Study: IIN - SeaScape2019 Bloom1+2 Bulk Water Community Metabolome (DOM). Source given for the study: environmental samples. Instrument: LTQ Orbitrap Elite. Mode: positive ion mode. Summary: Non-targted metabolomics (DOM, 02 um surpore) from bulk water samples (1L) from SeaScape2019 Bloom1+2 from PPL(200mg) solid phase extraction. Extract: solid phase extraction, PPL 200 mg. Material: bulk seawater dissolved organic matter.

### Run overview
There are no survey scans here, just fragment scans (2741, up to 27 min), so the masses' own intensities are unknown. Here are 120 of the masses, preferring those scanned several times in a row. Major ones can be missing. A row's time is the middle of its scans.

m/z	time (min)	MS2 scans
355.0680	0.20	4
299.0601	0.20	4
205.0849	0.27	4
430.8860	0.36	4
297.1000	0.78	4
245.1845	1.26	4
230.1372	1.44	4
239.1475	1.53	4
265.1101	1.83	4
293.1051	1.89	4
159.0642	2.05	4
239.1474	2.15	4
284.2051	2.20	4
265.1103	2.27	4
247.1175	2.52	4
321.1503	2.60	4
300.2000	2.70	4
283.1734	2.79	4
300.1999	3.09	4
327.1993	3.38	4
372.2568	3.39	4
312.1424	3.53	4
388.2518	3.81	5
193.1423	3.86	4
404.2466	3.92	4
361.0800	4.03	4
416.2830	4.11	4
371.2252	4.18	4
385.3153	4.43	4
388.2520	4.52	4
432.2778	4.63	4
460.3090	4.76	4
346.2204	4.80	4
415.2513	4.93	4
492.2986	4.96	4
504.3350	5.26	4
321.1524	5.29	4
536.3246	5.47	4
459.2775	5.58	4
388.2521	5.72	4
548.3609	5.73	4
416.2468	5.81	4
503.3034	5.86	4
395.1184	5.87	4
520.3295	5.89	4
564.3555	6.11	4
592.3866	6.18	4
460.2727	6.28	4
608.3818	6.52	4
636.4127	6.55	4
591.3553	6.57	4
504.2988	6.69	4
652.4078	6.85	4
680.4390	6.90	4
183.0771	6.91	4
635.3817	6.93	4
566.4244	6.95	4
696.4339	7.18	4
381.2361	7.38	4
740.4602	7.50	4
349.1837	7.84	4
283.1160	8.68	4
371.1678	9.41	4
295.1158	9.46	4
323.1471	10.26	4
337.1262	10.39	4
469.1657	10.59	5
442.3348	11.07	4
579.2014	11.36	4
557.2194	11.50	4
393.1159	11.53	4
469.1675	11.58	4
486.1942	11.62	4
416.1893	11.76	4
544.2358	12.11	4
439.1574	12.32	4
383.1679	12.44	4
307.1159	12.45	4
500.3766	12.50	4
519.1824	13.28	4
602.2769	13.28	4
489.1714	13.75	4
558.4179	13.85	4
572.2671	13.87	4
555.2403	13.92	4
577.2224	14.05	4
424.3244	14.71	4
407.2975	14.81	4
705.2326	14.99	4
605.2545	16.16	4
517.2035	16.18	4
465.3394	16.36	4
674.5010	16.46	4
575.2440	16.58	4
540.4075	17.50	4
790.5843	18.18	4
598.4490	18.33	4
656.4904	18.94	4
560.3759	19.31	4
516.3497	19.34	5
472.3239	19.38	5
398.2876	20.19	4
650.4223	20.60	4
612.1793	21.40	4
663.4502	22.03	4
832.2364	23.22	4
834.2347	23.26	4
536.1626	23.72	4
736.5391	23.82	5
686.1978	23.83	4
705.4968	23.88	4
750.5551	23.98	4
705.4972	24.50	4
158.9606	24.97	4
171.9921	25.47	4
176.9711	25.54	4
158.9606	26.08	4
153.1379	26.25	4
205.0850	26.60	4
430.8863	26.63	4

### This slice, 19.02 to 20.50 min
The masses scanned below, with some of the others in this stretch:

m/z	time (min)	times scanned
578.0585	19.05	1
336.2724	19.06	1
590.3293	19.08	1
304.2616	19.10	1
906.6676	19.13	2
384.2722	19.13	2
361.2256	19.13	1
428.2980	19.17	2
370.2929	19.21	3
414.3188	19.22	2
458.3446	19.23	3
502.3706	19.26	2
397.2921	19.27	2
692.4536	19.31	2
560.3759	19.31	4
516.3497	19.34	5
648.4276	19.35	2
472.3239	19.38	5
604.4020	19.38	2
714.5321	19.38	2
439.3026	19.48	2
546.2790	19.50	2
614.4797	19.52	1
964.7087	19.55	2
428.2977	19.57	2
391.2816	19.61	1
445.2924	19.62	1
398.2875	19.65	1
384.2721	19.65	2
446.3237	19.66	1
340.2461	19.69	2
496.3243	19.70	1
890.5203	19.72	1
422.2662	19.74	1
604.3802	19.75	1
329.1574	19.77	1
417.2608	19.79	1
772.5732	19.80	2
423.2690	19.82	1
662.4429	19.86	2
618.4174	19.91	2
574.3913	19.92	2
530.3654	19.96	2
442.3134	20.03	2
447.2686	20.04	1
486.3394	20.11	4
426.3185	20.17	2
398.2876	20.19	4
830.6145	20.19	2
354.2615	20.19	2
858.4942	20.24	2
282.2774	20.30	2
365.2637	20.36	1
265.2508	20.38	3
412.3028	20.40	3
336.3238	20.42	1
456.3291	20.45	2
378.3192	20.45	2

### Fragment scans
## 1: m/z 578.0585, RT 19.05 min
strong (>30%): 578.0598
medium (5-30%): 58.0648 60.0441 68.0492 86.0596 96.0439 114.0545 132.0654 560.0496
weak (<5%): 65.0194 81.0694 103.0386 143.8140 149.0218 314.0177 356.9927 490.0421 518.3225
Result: Ion C20H11F3N9O9+; neutral C20H10F3N9O9, RDBE 19; structure open.
Peaks:
65.0194 = C2H3F2+
68.0492 = C4H6N+
96.0439 = C5H6NO+
560.0496 = C20H9F3N9O8+ (loss of H2O)
578.0598 = C20H11F3N9O9+ (precursor)

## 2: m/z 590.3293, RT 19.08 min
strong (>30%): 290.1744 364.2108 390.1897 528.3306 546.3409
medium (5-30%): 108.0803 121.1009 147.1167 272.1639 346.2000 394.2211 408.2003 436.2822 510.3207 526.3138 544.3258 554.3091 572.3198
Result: Ion C32H48NO9+, likely [M+H]+ of C32H47NO9; structure open. (p = 0.81).
Peaks:
108.0803 = C7H10N+
121.1009 = C9H13+
147.1167 = C11H15+
272.1639 = C17H22NO2+
290.1744 = C17H24NO3+
346.2000 = C20H28NO4+
364.2108 = C20H30NO5+
390.1897 = C21H28NO6+
394.2211 = C21H32NO6+
408.2003 = C21H30NO7+
436.2822 = C28H38NO3+
510.3207 = C31H44NO5+ (loss of CH4O4)
526.3138 = C31H44NO6+ (loss of CH2O2 + H2O)
528.3306 = C31H46NO6+ (loss of CH2O3)
544.3258 = C31H46NO7+ (loss of CH2O2)
546.3409 = C31H48NO7+ (loss of CO2)
554.3091 = C32H44NO7+ (loss of 2 H2O)
572.3198 = C32H46NO8+ (loss of H2O)

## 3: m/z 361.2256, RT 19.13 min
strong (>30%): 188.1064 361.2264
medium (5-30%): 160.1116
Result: Ion C24H29N2O+, likely [M+H]+ of C24H28N2O; structure open. (p = 0.96).
Peaks:
160.1116 = C11H14N+
188.1064 = C12H14NO+
361.2264 = C24H29N2O+ (precursor)
Candidates for C24H28N2O [M+H]+, with the chance of each:
CN1C(=CC2C(=O)C(C)(C)c3ccccc3N2C)C(C)(C)c2ccccc21, p=26%
CN1C2=CC3(OC2C(C)(C)c2ccccc21)N(C)c1ccccc1C3(C)C, p=11%
CN(C)c1ccc(C=C2CCCC(=Cc3ccc(N(C)C)cc3)C2=O)cc1, p=5%
none of these, p=58%

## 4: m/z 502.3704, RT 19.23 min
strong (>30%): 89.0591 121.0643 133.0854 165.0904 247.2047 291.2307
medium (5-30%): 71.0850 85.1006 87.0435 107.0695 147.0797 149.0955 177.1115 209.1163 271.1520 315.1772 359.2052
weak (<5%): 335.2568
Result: Ion C27H52NO7+, likely [M+NH4]+ of C27H48O7; structure open. (p = 0.99). Likely class: Benzene and substituted derivatives.
Peaks:
71.0850 = C5H11+
85.1006 = C6H13+
87.0435 = C4H7O2+
107.0695 = C4H11O3+
121.0643 = C8H9O+
147.0797 = C10H11O+
149.0955 = C10H13O+
165.0904 = C10H13O2+
209.1163 = C12H17O3+
247.2047 = C17H27O+
271.1520 = C14H23O5+
359.2052 = C18H31O7+
Candidates for C27H48O7 [M+NH4]+, with the chance of each:
CCCCCCC(C)(C)c1ccc(OCCOCCOCCOCCOCCOCCO)cc1, p=21%
CCCCCCCCCc1ccc(OCCOCCOCCOCCOCCOCCO)cc1, p=14%
none of these, p=65%

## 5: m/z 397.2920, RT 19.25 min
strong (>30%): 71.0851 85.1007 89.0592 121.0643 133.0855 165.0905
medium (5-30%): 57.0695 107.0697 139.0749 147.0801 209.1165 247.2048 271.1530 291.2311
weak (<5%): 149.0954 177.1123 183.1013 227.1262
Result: Ion C23H41O5+, likely [M+H]+ of C23H40O5; structure open. (p = 0.99).
Peaks:
57.0695 = C4H9+
71.0851 = C5H11+
85.1007 = C6H13+
107.0697 = C4H11O3+
121.0643 = C8H9O+
139.0749 = C8H11O2+
147.0801 = C10H11O+
149.0954 = C10H13O+
165.0905 = C10H13O2+
183.1013 = C10H15O3+
209.1165 = C12H17O3+
227.1262 = C12H19O4+
247.2048 = C17H27O+
271.1530 = C14H23O5+
291.2311 = C19H31O2+
Candidates for C23H40O5 [M+H]+, with the chance of each:
CCCCCCC(C)(C)c1ccc(OCCOCCOCCOCCO)cc1, p=17%
nonoxynol 4, CCCCCCCCCc1ccc(OCCOCCOCCOCCO)cc1, p=15%
none of these, p=68%

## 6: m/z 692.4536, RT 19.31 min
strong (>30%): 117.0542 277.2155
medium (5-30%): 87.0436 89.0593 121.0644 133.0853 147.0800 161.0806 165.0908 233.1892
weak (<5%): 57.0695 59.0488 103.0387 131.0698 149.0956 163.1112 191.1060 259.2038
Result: Ion C35H66NO12+, likely [M+NH4]+ of C35H62O12; structure open. (p = 0.99). Likely class: Benzene and substituted derivatives.
Peaks:
59.0488 = C3H7O+
87.0436 = C4H7O2+
89.0593 = C4H9O2+
117.0542 = C5H9O3+
121.0644 = C8H9O+
133.0853 = C6H13O3+
147.0800 = C10H11O+
161.0806 = C7H13O4+
165.0908 = C10H13O2+
233.1892 = C16H25O+
277.2155 = C18H29O2+
Candidates for C35H62O12 [M+NH4]+, with the chance of each:
COC(=O)COCCOCCOCCOCCOCCOCCOCCOCCOCCOc1ccc(C(C)(C)CC(C)(C)C)cc1 (in silico), p=20%
CCCCCCCCc1ccc(OCCOCCOCCOCCOCCOCCOCCOCCOCCOCC(=O)OC)cc1, p=6%
none of these, p=74%

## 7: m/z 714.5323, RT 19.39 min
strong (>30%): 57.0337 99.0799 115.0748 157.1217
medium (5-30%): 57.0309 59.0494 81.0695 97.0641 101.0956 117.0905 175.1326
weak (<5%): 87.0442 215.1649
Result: Best ion formula, uncertain: C36H76NO12+. Another ion of the same compound would help confirm this. (p = 0.57).
Peaks:
57.0337 = C3H5O+
59.0494 = C3H7O+
81.0695 = C6H9+
97.0641 = C6H9O+
99.0799 = C6H11O+
101.0956 = C6H13O+
115.0748 = C6H11O2+
117.0905 = C6H13O2+
157.1217 = C9H17O2+
175.1326 = C9H19O3+

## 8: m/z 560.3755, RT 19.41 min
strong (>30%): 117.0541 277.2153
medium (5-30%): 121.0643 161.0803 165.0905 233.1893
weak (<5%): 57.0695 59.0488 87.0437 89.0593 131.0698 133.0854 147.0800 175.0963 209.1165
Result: Ion C29H54NO9+, likely [M+NH4]+ of C29H50O9; structure open. (p = 0.99). Likely class: Benzene and substituted derivatives.
Peaks:
87.0437 = C4H7O2+
117.0541 = C5H9O3+
121.0643 = C8H9O+
147.0800 = C10H11O+
161.0803 = C7H13O4+
165.0905 = C10H13O2+
209.1165 = C12H17O3+
233.1893 = C16H25O+
277.2153 = C18H29O2+
Candidates for C29H50O9 [M+NH4]+, with the chance of each:
COC(=O)COCCOCCOCCOCCOCCOCCOc1ccc(C(C)(C)CC(C)(C)C)cc1 (in silico), p=22%
CCCCCCCCc1ccc(OCCOCCOCCOCCOCCOCCOCC(=O)OC)cc1, p=4%
none of these, p=74%

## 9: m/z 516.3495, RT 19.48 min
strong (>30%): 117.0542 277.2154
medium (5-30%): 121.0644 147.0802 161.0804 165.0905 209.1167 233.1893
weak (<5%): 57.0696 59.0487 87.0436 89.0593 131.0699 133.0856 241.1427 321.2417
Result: Ion C27H50NO8+, likely [M+NH4]+ of C27H46O8; structure open. (p = 1.00). Likely class: Benzene and substituted derivatives.
Peaks:
117.0542 = C5H9O3+
121.0644 = C8H9O+
147.0802 = C10H11O+
161.0804 = C7H13O4+
165.0905 = C10H13O2+
209.1167 = C12H17O3+
233.1893 = C16H25O+
277.2154 = C18H29O2+
Candidates for C27H46O8 [M+NH4]+, with the chance of each:
COC(=O)COCCOCCOCCOCCOCCOc1ccc(C(C)(C)CC(C)(C)C)cc1 (in silico), p=23%
none of these, p=77%

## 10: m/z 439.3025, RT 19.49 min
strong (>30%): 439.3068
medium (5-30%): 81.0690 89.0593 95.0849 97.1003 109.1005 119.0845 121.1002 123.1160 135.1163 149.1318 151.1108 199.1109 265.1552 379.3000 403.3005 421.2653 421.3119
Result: Low-mass fragments fit 151.1108 C10H15O+, 149.1318 C11H17+, 135.1163 C10H15+, 123.1160 C9H15+, 121.1002 C9H13+, 119.0845 C9H11+, 109.1005 C8H13+, 97.1003 C7H13+, 95.0849 C7H11+, 89.0593 C4H9O2+, 81.0690 C6H9+. Commonly read as 89.0593 (polyethylene glycol unit), though other structures fit.

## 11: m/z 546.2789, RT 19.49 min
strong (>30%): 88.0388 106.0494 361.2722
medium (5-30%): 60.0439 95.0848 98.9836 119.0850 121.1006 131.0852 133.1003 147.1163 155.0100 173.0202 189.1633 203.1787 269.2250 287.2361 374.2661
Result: A weak lead: LPS 20:4, C26H44NO9P, [M+H]+. (p = 0.57).
Peaks:
60.0439 = C2H6NO+
88.0388 = C3H6NO2+
95.0848 = C7H11+
98.9836 = H4O4P+
106.0494 = C3H8NO3+
119.0850 = C9H11+
121.1006 = C9H13+
131.0852 = C10H11+
133.1003 = C10H13+
147.1163 = C11H15+
155.0100 = C3H8O5P+
173.0202 = C3H10O6P+
189.1633 = C14H21+
203.1787 = C15H23+
269.2250 = C20H29+
287.2361 = C20H31O+
361.2722 = C23H37O3+

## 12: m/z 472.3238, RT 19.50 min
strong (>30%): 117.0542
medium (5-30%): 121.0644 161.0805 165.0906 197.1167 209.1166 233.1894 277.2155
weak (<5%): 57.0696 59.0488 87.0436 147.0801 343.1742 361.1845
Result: Composition C25H46NO7+; not identified further. (p = 1.00). Likely class: Benzene and substituted derivatives.
Peaks:
117.0542 = C5H9O3+
121.0644 = C8H9O+
161.0805 = C7H13O4+
165.0906 = C10H13O2+
197.1167 = C11H17O3+
209.1166 = C12H17O3+
233.1894 = C16H25O+
277.2155 = C18H29O2+

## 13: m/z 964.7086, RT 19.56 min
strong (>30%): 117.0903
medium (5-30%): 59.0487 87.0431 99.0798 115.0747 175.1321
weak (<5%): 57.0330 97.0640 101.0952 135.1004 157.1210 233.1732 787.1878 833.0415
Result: Likely CC(O)COC(C)COC(C)COC(C)COC(C)COC(C)COC(C)COC(C)COC(C)COC(C)COC(C)COC(C)COC(C)COC(C)COC(C)COC(C)CO (C48H98O17, [M+NH4]+). (p = 0.73). Likely class: Organooxygen compounds.
Peaks:
59.0487 = C3H7O+
87.0431 = C4H7O2+
97.0640 = C6H9O+
99.0798 = C6H11O+
115.0747 = C6H11O2+
117.0903 = C6H13O2+
157.1210 = C9H17O2+
175.1321 = C9H19O3+
233.1732 = C12H25O4+
Candidates for C48H98O17 [M+NH4]+, with the chance of each:
CC(O)COC(C)COC(C)COC(C)COC(C)COC(C)COC(C)COC(C)COC(C)COC(C)COC(C)COC(C)COC(C)COC(C)COC(C)COC(C)CO, p=73%
none of these, p=27%

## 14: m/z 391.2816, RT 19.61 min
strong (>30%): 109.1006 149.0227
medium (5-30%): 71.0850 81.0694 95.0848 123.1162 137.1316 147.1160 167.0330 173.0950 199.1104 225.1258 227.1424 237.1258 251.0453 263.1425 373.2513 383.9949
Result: Composition C24H39O4+; not identified further. (p = 0.99). Likely class: Benzene and substituted derivatives.
Peaks:
71.0850 = C5H11+
81.0694 = C6H9+
95.0848 = C7H11+
109.1006 = C8H13+
123.1162 = C9H15+
137.1316 = C10H17+
147.1160 = C11H15+
149.0227 = C8H5O3+
167.0330 = C8H7O4+
173.0950 = C12H13O+
199.1104 = C14H15O+

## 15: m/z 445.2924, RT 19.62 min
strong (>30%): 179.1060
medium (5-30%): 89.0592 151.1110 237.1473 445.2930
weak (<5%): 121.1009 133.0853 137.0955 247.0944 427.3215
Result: Ranked ion formulas (unconfirmed): C27H41O5+, score 0.88. If C27H41O5+: fragments: 237.1473 C14H21O3+, 179.1060 C11H15O2+, 151.1110 C10H15O+.

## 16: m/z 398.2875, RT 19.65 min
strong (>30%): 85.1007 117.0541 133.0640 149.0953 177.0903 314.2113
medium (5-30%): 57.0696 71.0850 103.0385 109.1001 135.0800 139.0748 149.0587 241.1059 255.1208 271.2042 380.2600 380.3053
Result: Ranked ion formulas (unconfirmed): C22H40NO5+, score 0.84. If C22H40NO5+: fragments: 314.2113 C20H28NO2+, 271.2042 C19H27O+, 255.1208 C13H19O5+, 241.1059 C12H17O5+, 177.0903 C11H13O2+, 149.0953 C10H13O+, 149.0587 C9H9O2+, 139.0748 C8H11O2+, 135.0800 C9H11O+, 133.0640 C9H9O+, 117.0541 C5H9O3+, 109.1001 C8H13+, 103.0385 C4H7O3+, 85.1007 C6H13+, 71.0850 C5H11+, 57.0696 C4H9+.

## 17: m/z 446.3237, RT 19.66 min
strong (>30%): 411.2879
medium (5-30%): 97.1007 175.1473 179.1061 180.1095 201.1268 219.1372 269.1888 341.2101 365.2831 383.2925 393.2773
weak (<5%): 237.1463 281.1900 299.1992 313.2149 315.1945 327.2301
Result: Ion C27H44NO4+, likely [M+NH4]+ of C27H40O4; structure open. (p = 0.99).
Peaks:
97.1007 = C7H13+
175.1473 = C13H19+
179.1061 = C11H15O2+
201.1268 = C14H17O+
219.1372 = C14H19O2+
269.1888 = C19H25O+
299.1992 = C20H27O2+
315.1945 = C20H27O3+
365.2831 = C26H37O+
383.2925 = C26H39O2+ (loss of CH5NO2)
393.2773 = C27H37O2+ (loss of 2 H2O + NH3)
411.2879 = C27H39O3+ (loss of H2O + NH3)

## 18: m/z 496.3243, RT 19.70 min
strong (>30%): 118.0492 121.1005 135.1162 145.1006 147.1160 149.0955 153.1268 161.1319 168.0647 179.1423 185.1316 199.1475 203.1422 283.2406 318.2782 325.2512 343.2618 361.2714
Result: Composition C27H46NO7+; not identified further. (p = 0.99).
Peaks:
118.0492 = C4H8NO3+
121.1005 = C9H13+
135.1162 = C10H15+
145.1006 = C11H13+
147.1160 = C11H15+
149.0955 = C10H13O+
153.1268 = C10H17O+
161.1319 = C12H17+
168.0647 = C8H10NO3+
179.1423 = C12H19O+
185.1316 = C14H17+
199.1475 = C15H19+
203.1422 = C14H19O+
283.2406 = C21H31+
318.2782 = C21H36NO+
343.2618 = C23H35O2+
361.2714 = C23H37O3+

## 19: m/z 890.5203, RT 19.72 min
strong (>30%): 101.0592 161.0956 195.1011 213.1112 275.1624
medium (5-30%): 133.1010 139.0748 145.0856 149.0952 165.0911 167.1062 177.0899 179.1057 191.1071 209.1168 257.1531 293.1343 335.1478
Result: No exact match. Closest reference: pectenotoxin 2, CC1=CC(C)CC2(C)CCC(O2)C23CCC(C)(CC(O2)C2OC(C)(CC2=O)C(O)C2CCC4(CCCC(O4)C(C)C(=O)OC4CC(C5(O)OCCC(C)C5O)OC4C=C1)O2)O3 ([M+NH4]+ 876.5104), shifted by +14.0157 (+CH2). That gives C48H72O14 ([M+NH4]+). The scaffold is a hypothesis.
Peaks:
133.1010 = C10H13+
139.0748 = C8H11O2+
149.0952 = C10H13O+
161.0956 = C11H13O+
165.0911 = C10H13O2+
167.1062 = C10H15O2+
177.0899 = C11H13O2+
179.1057 = C11H15O2+
195.1011 = C11H15O3+
209.1168 = C12H17O3+
213.1112 = C11H17O4+
257.1531 = C17H21O2+
275.1624 = C17H23O3+
335.1478 = C18H23O6+

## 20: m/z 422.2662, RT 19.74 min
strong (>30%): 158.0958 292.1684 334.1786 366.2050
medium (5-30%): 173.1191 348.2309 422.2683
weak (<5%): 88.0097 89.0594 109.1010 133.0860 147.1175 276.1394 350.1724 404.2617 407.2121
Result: Composition C27H36NO3+; not identified further. (p = 0.96).
Peaks:
158.0958 = C11H12N+
173.1191 = C12H15N+•
292.1684 = C20H22NO+
334.1786 = C22H24NO2+ (loss of C5H12O)
348.2309 = C24H30NO+ (loss of C3H6O2)
366.2050 = C23H28NO3+ (loss of C4H8)
422.2683 = C27H36NO3+ (precursor)

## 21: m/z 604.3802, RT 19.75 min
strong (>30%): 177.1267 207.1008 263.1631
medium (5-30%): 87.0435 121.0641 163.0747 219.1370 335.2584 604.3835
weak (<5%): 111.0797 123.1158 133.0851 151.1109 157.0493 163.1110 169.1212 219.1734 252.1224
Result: Likely Cc1cc(CCC(=O)OCCOCCOCCOC(=O)CCc2cc(C)c(O)c(C(C)(C)C)c2)cc(C(C)(C)C)c1O (C34H50O8, [M+NH4]+). (p = 0.83). Likely class: Benzene and substituted derivatives.
Peaks:
87.0435 = C4H7O2+
111.0797 = C7H11O+
121.0641 = C8H9O+
163.0747 = C10H11O2+
177.1267 = C12H17O+
207.1008 = C12H15O3+
219.1370 = C14H19O2+
263.1631 = C16H23O3+
604.3835 = C34H54NO8+ (precursor)
Candidates for C34H50O8 [M+NH4]+, with the chance of each:
Cc1cc(CCC(=O)OCCOCCOCCOC(=O)CCc2cc(C)c(O)c(C(C)(C)C)c2)cc(C(C)(C)C)c1O, p=83%
none of these, p=17%

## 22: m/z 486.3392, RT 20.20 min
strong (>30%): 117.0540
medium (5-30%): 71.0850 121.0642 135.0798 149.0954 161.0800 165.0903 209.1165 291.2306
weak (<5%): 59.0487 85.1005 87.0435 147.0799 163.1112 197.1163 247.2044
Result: Composition C26H48NO7+; not identified further. (p = 0.99).
Peaks:
71.0850 = C5H11+
85.1005 = C6H13+
117.0540 = C5H9O3+
121.0642 = C8H9O+
135.0798 = C9H11O+
147.0799 = C10H11O+
149.0954 = C10H13O+
161.0800 = C7H13O4+
165.0903 = C10H13O2+
197.1163 = C11H17O3+
209.1165 = C12H17O3+
291.2306 = C19H31O2+

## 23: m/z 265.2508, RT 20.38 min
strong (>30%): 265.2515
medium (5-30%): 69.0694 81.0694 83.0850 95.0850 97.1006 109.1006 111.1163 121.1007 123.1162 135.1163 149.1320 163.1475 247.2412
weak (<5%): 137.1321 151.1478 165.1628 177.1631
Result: [M+H-H2O]+ of FA 18:1, C18H34O2; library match, given at the level the spectrum supports. Compound class: fatty acid.
Peaks:
69.0694 = C5H9+
81.0694 = C6H9+
83.0850 = C6H11+
95.0850 = C7H11+
97.1006 = C7H13+
109.1006 = C8H13+
111.1163 = C8H15+
121.1007 = C9H13+
123.1162 = C9H15+
135.1163 = C10H15+
137.1321 = C10H17+
149.1320 = C11H17+
151.1478 = C11H19+
163.1475 = C12H19+
165.1628 = C12H21+
177.1631 = C13H21+ (loss of C5H12O)
247.2412 = C18H31+ (loss of H2O)
265.2515 = C18H33O+ (precursor)

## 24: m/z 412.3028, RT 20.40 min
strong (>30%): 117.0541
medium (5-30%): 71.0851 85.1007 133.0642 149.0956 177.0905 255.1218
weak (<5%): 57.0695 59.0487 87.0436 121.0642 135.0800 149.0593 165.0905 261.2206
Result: Composition C23H42NO5+; not identified further. (p = 0.99).
Peaks:
71.0851 = C5H11+
85.1007 = C6H13+
117.0541 = C5H9O3+
121.0642 = C8H9O+
133.0642 = C9H9O+
149.0956 = C10H13O+
165.0905 = C10H13O2+
177.0905 = C11H13O2+
255.1218 = C13H19O5+

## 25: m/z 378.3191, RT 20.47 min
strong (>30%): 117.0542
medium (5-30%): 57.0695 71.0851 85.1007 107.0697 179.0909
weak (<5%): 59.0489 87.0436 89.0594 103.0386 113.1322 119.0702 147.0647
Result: Tentatively methyl 2-[2-(2-tridecoxyethoxy)ethoxy]acetate, CCCCCCCCCCCCCOCCOCCOCC(=O)OC or a related isomer (C20H40O5, [M+NH4]+). (p = 0.53).
Peaks:
57.0695 = C4H9+
71.0851 = C5H11+
85.1007 = C6H13+
107.0697 = C4H11O3+
117.0542 = C5H9O3+
179.0909 = C7H15O5+

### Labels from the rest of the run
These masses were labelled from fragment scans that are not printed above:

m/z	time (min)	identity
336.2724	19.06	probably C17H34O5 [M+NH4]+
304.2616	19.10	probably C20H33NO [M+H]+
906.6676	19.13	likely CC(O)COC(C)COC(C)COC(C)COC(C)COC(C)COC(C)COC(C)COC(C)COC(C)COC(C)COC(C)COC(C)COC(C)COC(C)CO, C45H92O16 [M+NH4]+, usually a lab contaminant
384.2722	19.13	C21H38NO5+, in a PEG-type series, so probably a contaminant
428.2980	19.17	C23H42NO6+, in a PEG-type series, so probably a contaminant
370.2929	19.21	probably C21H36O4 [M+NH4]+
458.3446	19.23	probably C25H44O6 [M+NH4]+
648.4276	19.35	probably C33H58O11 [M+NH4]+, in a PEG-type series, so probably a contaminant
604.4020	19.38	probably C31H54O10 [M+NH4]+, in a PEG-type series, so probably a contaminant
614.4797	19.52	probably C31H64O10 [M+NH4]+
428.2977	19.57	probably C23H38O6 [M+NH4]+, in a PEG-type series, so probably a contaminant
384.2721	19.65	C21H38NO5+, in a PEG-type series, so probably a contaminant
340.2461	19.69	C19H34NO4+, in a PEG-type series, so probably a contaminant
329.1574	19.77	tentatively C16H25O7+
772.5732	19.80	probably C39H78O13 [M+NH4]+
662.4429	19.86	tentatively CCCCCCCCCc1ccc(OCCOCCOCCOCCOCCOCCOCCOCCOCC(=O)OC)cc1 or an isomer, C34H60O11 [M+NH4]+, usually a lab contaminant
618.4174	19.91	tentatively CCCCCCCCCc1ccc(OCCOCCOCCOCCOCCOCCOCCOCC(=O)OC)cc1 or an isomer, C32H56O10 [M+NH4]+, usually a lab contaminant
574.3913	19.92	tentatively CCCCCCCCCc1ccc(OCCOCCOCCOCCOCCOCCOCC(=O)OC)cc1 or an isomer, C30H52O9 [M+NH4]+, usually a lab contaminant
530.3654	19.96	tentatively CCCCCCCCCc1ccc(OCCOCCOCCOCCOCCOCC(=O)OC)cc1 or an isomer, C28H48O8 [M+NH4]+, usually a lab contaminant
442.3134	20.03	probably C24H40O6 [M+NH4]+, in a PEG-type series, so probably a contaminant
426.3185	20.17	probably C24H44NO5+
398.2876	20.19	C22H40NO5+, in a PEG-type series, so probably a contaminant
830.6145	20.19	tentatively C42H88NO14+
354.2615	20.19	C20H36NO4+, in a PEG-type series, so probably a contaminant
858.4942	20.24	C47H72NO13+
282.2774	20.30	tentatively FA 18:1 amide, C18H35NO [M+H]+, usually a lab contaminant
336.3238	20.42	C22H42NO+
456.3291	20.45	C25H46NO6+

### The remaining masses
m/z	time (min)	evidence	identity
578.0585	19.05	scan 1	C20H11F3N9O9+
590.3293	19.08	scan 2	probably C32H47NO9 [M+H]+
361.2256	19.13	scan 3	probably C24H28N2O [M+H]+
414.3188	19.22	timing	probably [M+NH4]+ of the molecule that gives 397.2921 (C23H40O5)
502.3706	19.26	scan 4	probably C27H48O7 [M+NH4]+
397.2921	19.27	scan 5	probably C23H40O5 [M+H]+
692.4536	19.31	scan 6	probably C35H62O12 [M+NH4]+, in a PEG-type series, so probably a contaminant
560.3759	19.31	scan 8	probably C29H50O9 [M+NH4]+, in a PEG-type series, so probably a contaminant
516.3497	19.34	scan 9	probably C27H46O8 [M+NH4]+, in a PEG-type series, so probably a contaminant
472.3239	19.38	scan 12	C25H46NO7+, in a PEG-type series, so probably a contaminant
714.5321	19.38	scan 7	tentatively C36H76NO12+
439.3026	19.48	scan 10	unknown
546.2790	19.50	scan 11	tentatively LPS 20:4, C26H44NO9P [M+H]+
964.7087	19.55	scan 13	likely CC(O)COC(C)COC(C)COC(C)COC(C)COC(C)COC(C)COC(C)COC(C)COC(C)COC(C)COC(C)COC(C)COC(C)COC(C)COC(C)CO, C48H98O17 [M+NH4]+, usually a lab contaminant
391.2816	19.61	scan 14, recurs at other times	C24H39O4+ (perhaps background, or a peak's tail)
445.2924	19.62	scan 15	unknown
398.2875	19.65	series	probably a PEG-type polymer or detergent, one of a series 44.026 Da apart in neutral mass
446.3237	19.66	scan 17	probably C27H40O4 [M+NH4]+
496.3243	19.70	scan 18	C27H46NO7+
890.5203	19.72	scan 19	probably C48H72O14 [M+NH4]+
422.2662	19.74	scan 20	C27H36NO3+
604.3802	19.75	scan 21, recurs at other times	likely Cc1cc(CCC(=O)OCCOCCOCCOC(=O)CCc2cc(C)c(O)c(C(C)(C)C)c2)cc(C(C)(C)C)c1O, C34H50O8 [M+NH4]+, usually a lab contaminant (perhaps background, or a peak's tail)
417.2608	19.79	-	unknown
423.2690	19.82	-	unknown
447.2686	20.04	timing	probably [M+Na]+ of the molecule that gives 442.3134 (C24H40O6), in a PEG-type series, so probably a contaminant
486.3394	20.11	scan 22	C26H48NO7+, in a PEG-type series, so probably a contaminant
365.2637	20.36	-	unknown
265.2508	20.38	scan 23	putatively FA 18:1, C18H34O2 [M+H-H2O]+
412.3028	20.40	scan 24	C23H42NO5+
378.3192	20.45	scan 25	tentatively methyl 2-[2-(2-tridecoxyethoxy)ethoxy]acetate or an isomer, C20H40O5 [M+NH4]+, usually a lab contaminant

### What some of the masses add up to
- At 19.27 min, 2 masses probably come from one molecule, C23H40O5: 397.2921 [M+H]+ and 414.3188 [M+NH4]+.
- At 20.03 min, 2 masses probably come from one molecule, C24H40O6, in a PEG-type series, so probably a contaminant: 442.3134 [M+NH4]+ and 447.2686 [M+Na]+.